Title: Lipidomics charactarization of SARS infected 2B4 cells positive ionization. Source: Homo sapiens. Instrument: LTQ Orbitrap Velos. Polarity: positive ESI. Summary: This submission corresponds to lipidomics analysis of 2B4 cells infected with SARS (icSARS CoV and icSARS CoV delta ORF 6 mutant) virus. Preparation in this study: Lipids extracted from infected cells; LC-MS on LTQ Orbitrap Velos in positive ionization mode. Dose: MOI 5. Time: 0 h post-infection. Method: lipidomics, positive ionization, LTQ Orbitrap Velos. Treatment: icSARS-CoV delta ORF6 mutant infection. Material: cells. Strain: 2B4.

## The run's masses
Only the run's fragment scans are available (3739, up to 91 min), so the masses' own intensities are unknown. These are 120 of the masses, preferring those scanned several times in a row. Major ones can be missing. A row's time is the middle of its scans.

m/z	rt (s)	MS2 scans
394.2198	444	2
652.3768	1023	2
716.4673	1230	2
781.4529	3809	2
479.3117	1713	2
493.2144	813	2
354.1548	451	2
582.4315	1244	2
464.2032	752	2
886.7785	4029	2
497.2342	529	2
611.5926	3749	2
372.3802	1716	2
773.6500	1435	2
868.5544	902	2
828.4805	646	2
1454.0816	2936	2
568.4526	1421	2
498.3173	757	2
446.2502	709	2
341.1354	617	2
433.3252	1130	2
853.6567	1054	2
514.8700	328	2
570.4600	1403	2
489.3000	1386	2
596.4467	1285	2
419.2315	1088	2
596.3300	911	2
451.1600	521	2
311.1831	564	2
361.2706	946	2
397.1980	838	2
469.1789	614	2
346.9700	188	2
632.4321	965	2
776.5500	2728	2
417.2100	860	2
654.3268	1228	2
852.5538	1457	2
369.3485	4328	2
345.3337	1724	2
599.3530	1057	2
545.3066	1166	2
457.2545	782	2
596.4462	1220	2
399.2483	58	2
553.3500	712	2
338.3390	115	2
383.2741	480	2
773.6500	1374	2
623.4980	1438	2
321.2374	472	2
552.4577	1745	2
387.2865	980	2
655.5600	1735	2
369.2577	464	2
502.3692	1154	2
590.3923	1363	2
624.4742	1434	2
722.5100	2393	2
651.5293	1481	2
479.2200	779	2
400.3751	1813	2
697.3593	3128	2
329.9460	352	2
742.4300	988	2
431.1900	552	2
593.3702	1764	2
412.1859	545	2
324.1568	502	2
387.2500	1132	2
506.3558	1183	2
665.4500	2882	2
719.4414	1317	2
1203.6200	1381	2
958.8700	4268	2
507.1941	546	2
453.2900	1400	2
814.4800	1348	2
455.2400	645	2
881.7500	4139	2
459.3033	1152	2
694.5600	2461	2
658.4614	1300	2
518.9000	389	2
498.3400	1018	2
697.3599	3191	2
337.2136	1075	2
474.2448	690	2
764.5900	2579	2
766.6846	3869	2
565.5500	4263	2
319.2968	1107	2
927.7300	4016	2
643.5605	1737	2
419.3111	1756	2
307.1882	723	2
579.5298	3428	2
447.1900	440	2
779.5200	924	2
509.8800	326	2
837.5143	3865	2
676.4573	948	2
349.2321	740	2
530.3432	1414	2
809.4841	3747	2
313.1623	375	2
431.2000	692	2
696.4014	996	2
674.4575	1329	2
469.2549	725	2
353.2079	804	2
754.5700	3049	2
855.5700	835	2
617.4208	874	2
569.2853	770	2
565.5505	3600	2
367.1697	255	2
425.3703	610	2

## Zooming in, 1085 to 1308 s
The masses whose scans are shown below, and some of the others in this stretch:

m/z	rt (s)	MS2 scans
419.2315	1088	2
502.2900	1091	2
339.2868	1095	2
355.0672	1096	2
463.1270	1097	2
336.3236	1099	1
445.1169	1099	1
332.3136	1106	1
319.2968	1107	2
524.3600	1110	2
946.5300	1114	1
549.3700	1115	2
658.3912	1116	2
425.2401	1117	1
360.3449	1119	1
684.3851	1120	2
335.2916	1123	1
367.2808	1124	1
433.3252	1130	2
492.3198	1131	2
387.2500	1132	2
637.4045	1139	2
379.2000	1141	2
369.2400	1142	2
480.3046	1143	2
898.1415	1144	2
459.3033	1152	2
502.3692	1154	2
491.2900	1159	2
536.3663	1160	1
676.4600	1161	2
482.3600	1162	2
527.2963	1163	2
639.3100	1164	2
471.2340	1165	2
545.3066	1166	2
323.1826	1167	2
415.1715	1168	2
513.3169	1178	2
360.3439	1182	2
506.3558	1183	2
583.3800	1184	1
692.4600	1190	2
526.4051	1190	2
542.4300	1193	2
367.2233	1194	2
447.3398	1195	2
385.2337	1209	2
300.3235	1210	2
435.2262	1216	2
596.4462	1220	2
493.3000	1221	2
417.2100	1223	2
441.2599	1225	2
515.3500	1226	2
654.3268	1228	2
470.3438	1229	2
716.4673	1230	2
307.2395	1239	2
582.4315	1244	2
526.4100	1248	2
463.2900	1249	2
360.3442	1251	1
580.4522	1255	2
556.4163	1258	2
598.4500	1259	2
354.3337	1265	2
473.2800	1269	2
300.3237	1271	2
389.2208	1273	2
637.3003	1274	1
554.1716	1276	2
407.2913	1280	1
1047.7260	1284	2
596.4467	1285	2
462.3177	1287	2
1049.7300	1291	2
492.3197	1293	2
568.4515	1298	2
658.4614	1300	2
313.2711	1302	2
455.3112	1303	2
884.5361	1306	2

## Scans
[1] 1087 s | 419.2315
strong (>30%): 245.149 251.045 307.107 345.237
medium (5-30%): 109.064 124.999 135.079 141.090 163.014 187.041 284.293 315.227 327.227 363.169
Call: Composition C24H36O4P+; not identified further. Possibly formed in the source.

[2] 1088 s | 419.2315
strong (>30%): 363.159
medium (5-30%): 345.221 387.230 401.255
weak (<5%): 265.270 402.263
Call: Composition C24H36O4P+; not identified further. Possibly formed in the source. Much of the strong signal is not assigned to this ion.

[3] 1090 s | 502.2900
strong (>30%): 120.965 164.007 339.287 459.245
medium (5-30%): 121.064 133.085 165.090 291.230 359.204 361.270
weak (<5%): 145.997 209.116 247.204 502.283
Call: By mass alone: 133.085 C6H13O3+, 121.064 C8H9O+. No formula scored well. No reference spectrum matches.

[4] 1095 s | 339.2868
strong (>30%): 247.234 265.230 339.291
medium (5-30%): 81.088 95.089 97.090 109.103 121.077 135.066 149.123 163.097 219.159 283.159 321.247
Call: Composition C21H39O3+; not identified further. A better scan would help confirm this. Much of the strong signal is not assigned to this ion.

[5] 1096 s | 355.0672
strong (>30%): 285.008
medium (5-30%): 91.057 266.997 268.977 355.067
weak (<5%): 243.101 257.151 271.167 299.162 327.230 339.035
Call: Likely siloxane background ion. Estimated probability 0.95.

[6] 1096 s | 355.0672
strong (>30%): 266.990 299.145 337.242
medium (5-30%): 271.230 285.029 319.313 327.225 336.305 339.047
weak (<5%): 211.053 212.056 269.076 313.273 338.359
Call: Likely siloxane background ion. A better scan would help confirm this. Estimated probability 0.93.

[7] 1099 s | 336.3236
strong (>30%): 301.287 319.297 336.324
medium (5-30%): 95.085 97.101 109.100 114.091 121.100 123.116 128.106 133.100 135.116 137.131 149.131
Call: Tentatively the lipid FA 22:2 amide (C22H41NO, [M+H]+). Estimated probability 0.81.
Peak formulas, by exact mass:
  m/z 336.324 C22H42NO+ precursor
  m/z 319.297 C22H39O+ (NH3 lost)
  m/z 301.287 C22H37+ (H2O + NH3 lost)
  m/z 149.131 C11H17+
  m/z 137.131 C10H17+
  m/z 135.116 C10H15+
  m/z 133.100 C10H13+
  m/z 128.106 C7H14NO+
  m/z 123.116 C9H15+
  m/z 121.100 C9H13+
  m/z 114.091 C6H12NO+
  m/z 109.100 C8H13+
  m/z 97.101 C7H13+
  m/z 95.085 C7H11+

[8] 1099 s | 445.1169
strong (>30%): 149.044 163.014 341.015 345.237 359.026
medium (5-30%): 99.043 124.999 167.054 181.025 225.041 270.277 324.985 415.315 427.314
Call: Likely siloxane background ion. Estimated probability 0.95.

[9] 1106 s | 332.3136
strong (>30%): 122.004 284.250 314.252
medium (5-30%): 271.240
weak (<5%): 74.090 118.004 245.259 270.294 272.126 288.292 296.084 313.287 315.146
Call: Tentative composition C19H42NO3+. A better scan would help confirm this.

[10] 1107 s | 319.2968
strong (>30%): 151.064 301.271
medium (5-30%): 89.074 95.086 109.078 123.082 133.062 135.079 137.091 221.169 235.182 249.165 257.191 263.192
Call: Composition C22H39O+; not identified further. A better scan would help confirm this. Much of the strong signal is not assigned to this ion.

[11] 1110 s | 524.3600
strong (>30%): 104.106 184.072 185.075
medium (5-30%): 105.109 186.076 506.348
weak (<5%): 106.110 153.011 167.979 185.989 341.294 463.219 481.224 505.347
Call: Tentative composition C26H53NO7P+. Estimated probability 0.88. Class: Glycerophospholipids. The selected precursor is its M+2 isotope peak.

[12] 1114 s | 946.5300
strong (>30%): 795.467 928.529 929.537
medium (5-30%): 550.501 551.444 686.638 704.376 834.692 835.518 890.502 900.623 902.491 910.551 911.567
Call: Tentative composition C47H80NO18+.

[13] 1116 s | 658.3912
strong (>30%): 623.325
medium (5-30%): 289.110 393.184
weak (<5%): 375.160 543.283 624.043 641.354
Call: Composition C37H56NO9+; not identified further. A better scan would help confirm this. Much of the strong signal is not assigned to this ion.

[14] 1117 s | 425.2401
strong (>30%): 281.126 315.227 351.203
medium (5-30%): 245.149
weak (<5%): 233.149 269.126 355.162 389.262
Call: Ranked ion formulas (unconfirmed): C25H33N2O4+, score 0.88. Top candidate: [M+H]+ of C25H32N2O4. If C25H33N2O4+: fragments: 351.203 C22H27N2O2+, 281.126 C17H17N2O2+. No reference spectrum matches.

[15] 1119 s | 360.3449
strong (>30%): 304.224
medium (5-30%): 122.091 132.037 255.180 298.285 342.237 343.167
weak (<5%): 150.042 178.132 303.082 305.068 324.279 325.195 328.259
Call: Tentative composition C21H46NO3+. A better scan would help confirm this.

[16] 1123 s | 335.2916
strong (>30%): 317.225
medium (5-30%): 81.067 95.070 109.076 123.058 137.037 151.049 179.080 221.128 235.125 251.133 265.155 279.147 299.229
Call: Tentative composition C22H39O2+. A better scan would help confirm this. Much of the strong signal is not assigned to this ion.

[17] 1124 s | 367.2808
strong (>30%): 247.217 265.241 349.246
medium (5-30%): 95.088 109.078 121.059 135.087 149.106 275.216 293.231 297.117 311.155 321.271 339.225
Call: Tentative composition C22H39O4+. A better scan would help confirm this. Much of the strong signal is not assigned to this ion.

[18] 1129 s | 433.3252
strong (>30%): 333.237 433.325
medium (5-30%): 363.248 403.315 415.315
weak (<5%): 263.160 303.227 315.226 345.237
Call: Losses from the precursor: H2O to 415.315. Ranked ion formulas (unconfirmed): C25H46NaO4+, score 0.36; C22H45N2O6+, score 0.19. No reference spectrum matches.

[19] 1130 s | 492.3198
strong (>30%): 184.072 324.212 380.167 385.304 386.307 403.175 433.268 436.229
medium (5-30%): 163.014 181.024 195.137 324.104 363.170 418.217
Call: Tentative composition C28H47NO4P+. This spectrum alone may not be enough to confirm it.

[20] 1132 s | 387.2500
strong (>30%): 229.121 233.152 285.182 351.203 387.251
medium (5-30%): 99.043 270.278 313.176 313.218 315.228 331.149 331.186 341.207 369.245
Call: Tentative composition C24H35O4+. Estimated probability 0.75.
Peak formulas, by exact mass:
  m/z 387.251 C24H35O4+ precursor
  m/z 313.176 C20H25O3+ (C4H10O lost)
  m/z 285.182 C19H25O2+
  m/z 233.152 C15H21O2+
  m/z 229.121 C15H17O2+
  m/z 99.043 C5H7O2+

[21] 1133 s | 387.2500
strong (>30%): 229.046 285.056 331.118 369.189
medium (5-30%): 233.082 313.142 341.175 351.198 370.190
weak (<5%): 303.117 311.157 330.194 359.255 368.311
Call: Tentative composition C24H35O4+. A better scan would help confirm this. Much of the strong signal is not assigned to this ion.

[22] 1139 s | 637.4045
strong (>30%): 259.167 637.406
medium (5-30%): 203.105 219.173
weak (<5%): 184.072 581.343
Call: Ranked ion formulas (unconfirmed): C39H57O7+, score 0.83. Top candidate: [M+H]+ of C39H56O7. If C39H57O7+: peaks explained: 259.167 C17H23O2+, 219.173 C15H23O+, 203.105 C13H15O2+. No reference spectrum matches.

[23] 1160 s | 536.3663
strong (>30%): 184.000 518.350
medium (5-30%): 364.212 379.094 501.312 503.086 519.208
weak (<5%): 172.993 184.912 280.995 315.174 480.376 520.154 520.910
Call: Tentative composition C27H55NO7P+.

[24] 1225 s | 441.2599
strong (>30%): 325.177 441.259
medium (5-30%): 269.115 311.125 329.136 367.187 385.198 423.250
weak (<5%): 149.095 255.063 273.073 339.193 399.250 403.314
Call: Composition C27H37O5+; not identified further. Estimated probability 0.98.
Peak formulas, by exact mass:
  m/z 441.259 C27H37O5+ precursor
  m/z 423.250 C27H35O4+ (H2O lost)
  m/z 385.198 C23H29O5+ (C4H8 lost)
  m/z 367.187 C23H27O4+ (C4H10O lost)
  m/z 329.136 C19H21O5+
  m/z 325.177 C21H25O3+
  m/z 311.125 C19H19O4+
  m/z 269.115 C17H17O3+

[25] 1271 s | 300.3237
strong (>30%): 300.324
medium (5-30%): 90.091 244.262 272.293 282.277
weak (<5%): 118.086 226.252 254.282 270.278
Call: Composition C19H42NO+; not identified further. Estimated probability 0.97.
Peak formulas, by exact mass:
  m/z 300.324 C19H42NO+ precursor
  m/z 272.293 C17H38NO+ (C2H4 lost)
  m/z 254.282 C17H36N+ (C2H6O lost)
  m/z 244.262 C15H34NO+ (C4H8 lost)
  m/z 226.252 C15H32N+ (C4H10O lost)
  m/z 90.091 C4H12NO+

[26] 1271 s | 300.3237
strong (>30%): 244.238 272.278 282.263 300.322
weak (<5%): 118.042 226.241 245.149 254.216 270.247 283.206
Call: Composition C19H42NO+; not identified further. A better scan would help confirm this. Much of the strong signal is not assigned to this ion.

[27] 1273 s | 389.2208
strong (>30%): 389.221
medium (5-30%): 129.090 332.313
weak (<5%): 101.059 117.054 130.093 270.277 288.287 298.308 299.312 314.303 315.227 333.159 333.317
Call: Losses from the precursor: C4H8 to 333.159. By mass alone: 129.090 C7H13O2+, 117.054 C5H9O3+, 101.059 C5H9O2+. No formula scored well. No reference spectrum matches.

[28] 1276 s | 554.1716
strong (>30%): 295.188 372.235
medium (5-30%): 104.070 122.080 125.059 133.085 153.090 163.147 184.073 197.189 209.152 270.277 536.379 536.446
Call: By mass alone: 163.147 C12H19+, 133.085 C6H13O3+, 125.059 C7H9O2+, 122.080 C4H12NO3+, 104.070 C4H10NO2+. No formula scored well. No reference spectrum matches.

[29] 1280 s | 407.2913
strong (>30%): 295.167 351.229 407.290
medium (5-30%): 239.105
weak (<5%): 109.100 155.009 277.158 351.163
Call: Tentative composition C28H39O2+. Estimated probability 0.71.
Peak formulas, by exact mass:
  m/z 407.290 C28H39O2+ precursor
  m/z 351.229 C24H31O2+ (C4H8 lost)
  m/z 295.167 C20H23O2+
  m/z 239.105 C16H15O2+

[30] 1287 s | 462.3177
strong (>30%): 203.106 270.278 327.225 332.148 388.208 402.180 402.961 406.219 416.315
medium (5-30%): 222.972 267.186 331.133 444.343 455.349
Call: Tentative composition C27H44NO5+.

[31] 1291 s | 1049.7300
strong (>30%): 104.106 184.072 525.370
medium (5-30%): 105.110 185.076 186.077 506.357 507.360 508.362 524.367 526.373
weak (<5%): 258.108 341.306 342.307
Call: Tentative composition C52H109N2O14P2+. The selected precursor is its M+2 isotope peak. Estimated probability 0.86.

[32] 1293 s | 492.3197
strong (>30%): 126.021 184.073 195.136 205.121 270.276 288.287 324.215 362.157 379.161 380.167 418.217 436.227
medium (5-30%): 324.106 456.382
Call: Tentative composition C28H47NO4P+. Another ion of the same compound would help confirm this.

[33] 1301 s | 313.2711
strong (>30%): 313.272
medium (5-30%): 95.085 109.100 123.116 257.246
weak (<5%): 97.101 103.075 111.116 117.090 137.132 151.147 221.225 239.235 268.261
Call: Probably MG 16:0, C19H38O4, as [M+H-H2O]+. Estimated probability 0.74.
Peak formulas, by exact mass:
  m/z 313.272 C19H37O3+ precursor
  m/z 257.246 C16H33O2+ (C3H4O lost)
  m/z 239.235 C16H31O+ (C3H6O2 lost)
  m/z 221.225 C16H29+ (C3H8O3 lost)
  m/z 151.147 C11H19+
  m/z 137.132 C10H17+
  m/z 123.116 C9H15+
  m/z 117.090 C6H13O2+
  m/z 111.116 C8H15+
  m/z 109.100 C8H13+
  m/z 103.075 C5H11O2+
  m/z 97.101 C7H13+
  m/z 95.085 C7H11+

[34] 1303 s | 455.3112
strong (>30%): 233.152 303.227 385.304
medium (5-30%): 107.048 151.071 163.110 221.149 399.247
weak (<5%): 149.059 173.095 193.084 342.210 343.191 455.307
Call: By mass alone: 163.110 C11H15O+, 107.048 C7H7O+. No formula scored well. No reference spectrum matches.

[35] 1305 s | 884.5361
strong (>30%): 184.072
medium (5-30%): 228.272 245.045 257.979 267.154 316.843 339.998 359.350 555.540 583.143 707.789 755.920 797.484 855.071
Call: Tentative composition C50H79NO10P+. Estimated probability 0.68.
Peak formulas, by exact mass:
  m/z 359.350 C22H47O3+
  m/z 257.979 C8H5NO7P+
  m/z 184.072 C5H15NO4P+

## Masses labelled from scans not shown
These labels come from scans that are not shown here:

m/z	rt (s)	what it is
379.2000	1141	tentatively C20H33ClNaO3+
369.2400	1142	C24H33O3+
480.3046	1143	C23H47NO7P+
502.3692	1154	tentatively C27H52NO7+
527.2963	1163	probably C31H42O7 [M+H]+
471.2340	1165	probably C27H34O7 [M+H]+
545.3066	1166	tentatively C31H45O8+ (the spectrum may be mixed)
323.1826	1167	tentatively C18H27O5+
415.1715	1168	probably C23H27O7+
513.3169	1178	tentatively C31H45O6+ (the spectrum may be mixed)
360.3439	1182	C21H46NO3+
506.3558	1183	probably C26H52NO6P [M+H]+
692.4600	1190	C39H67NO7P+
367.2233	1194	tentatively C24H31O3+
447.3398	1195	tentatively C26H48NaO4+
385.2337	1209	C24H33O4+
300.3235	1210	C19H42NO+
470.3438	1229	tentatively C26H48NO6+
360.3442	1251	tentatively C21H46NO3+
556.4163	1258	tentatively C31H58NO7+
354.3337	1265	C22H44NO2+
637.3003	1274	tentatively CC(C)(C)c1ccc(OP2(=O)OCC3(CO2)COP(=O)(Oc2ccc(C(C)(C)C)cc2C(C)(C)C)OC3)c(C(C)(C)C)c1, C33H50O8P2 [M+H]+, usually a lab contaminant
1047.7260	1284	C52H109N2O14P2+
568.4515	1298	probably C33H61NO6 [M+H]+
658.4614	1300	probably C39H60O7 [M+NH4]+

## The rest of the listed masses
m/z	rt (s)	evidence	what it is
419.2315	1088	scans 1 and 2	probably C24H36O4P+
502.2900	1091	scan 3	unknown
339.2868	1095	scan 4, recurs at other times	probably C21H39O3+ (the spectrum may be mixed) (perhaps background, or a peak's tail)
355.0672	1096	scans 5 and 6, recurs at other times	probably a siloxane background ion (perhaps background, or a peak's tail)
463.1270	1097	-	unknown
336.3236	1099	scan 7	tentatively FA 22:2 amide, C22H41NO [M+H]+, usually a lab contaminant
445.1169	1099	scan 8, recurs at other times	probably a siloxane background ion (perhaps background, or a peak's tail)
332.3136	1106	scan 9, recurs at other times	tentatively C19H42NO3+ (perhaps background, or a peak's tail)
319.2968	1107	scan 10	probably C22H39O+ (the spectrum may be mixed)
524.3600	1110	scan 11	perhaps an isotope peak of C26H53NO7P+
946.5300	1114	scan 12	tentatively C47H80NO18+
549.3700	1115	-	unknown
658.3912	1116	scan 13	probably C37H56NO9+ (the spectrum may be mixed)
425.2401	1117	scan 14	unknown
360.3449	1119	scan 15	tentatively C21H46NO3+
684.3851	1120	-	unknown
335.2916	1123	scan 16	tentatively C22H39O2+ (the spectrum may be mixed)
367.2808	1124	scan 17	tentatively C22H39O4+ (the spectrum may be mixed)
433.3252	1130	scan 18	unknown
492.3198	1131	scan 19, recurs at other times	tentatively C28H47NO4P+ (perhaps background, or a peak's tail)
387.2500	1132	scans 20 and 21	tentatively C24H35O4+
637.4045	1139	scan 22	unknown
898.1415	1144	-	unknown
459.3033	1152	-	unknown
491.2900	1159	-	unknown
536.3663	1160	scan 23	tentatively C27H55NO7P+
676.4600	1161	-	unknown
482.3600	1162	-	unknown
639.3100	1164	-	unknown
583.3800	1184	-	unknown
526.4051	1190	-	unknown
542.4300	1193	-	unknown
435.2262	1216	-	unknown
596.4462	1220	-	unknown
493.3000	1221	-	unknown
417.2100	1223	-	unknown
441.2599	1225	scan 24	C27H37O5+
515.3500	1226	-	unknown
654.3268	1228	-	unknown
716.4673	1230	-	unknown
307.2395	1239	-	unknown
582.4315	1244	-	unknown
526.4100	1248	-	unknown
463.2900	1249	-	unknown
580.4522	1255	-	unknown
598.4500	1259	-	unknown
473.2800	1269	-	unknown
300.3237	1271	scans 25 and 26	C19H42NO+
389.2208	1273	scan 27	unknown
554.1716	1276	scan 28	unknown
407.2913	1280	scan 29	tentatively C28H39O2+
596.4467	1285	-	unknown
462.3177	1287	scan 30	tentatively C27H44NO5+
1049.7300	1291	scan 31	perhaps an isotope peak of C52H109N2O14P2+
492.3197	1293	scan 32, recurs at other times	tentatively C28H47NO4P+ (perhaps background, or a peak's tail)
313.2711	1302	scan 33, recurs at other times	likely MG 16:0, C19H38O4 [M+H-H2O]+ (perhaps background, or a peak's tail)
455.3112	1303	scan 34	unknown
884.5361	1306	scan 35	tentatively C50H79NO10P+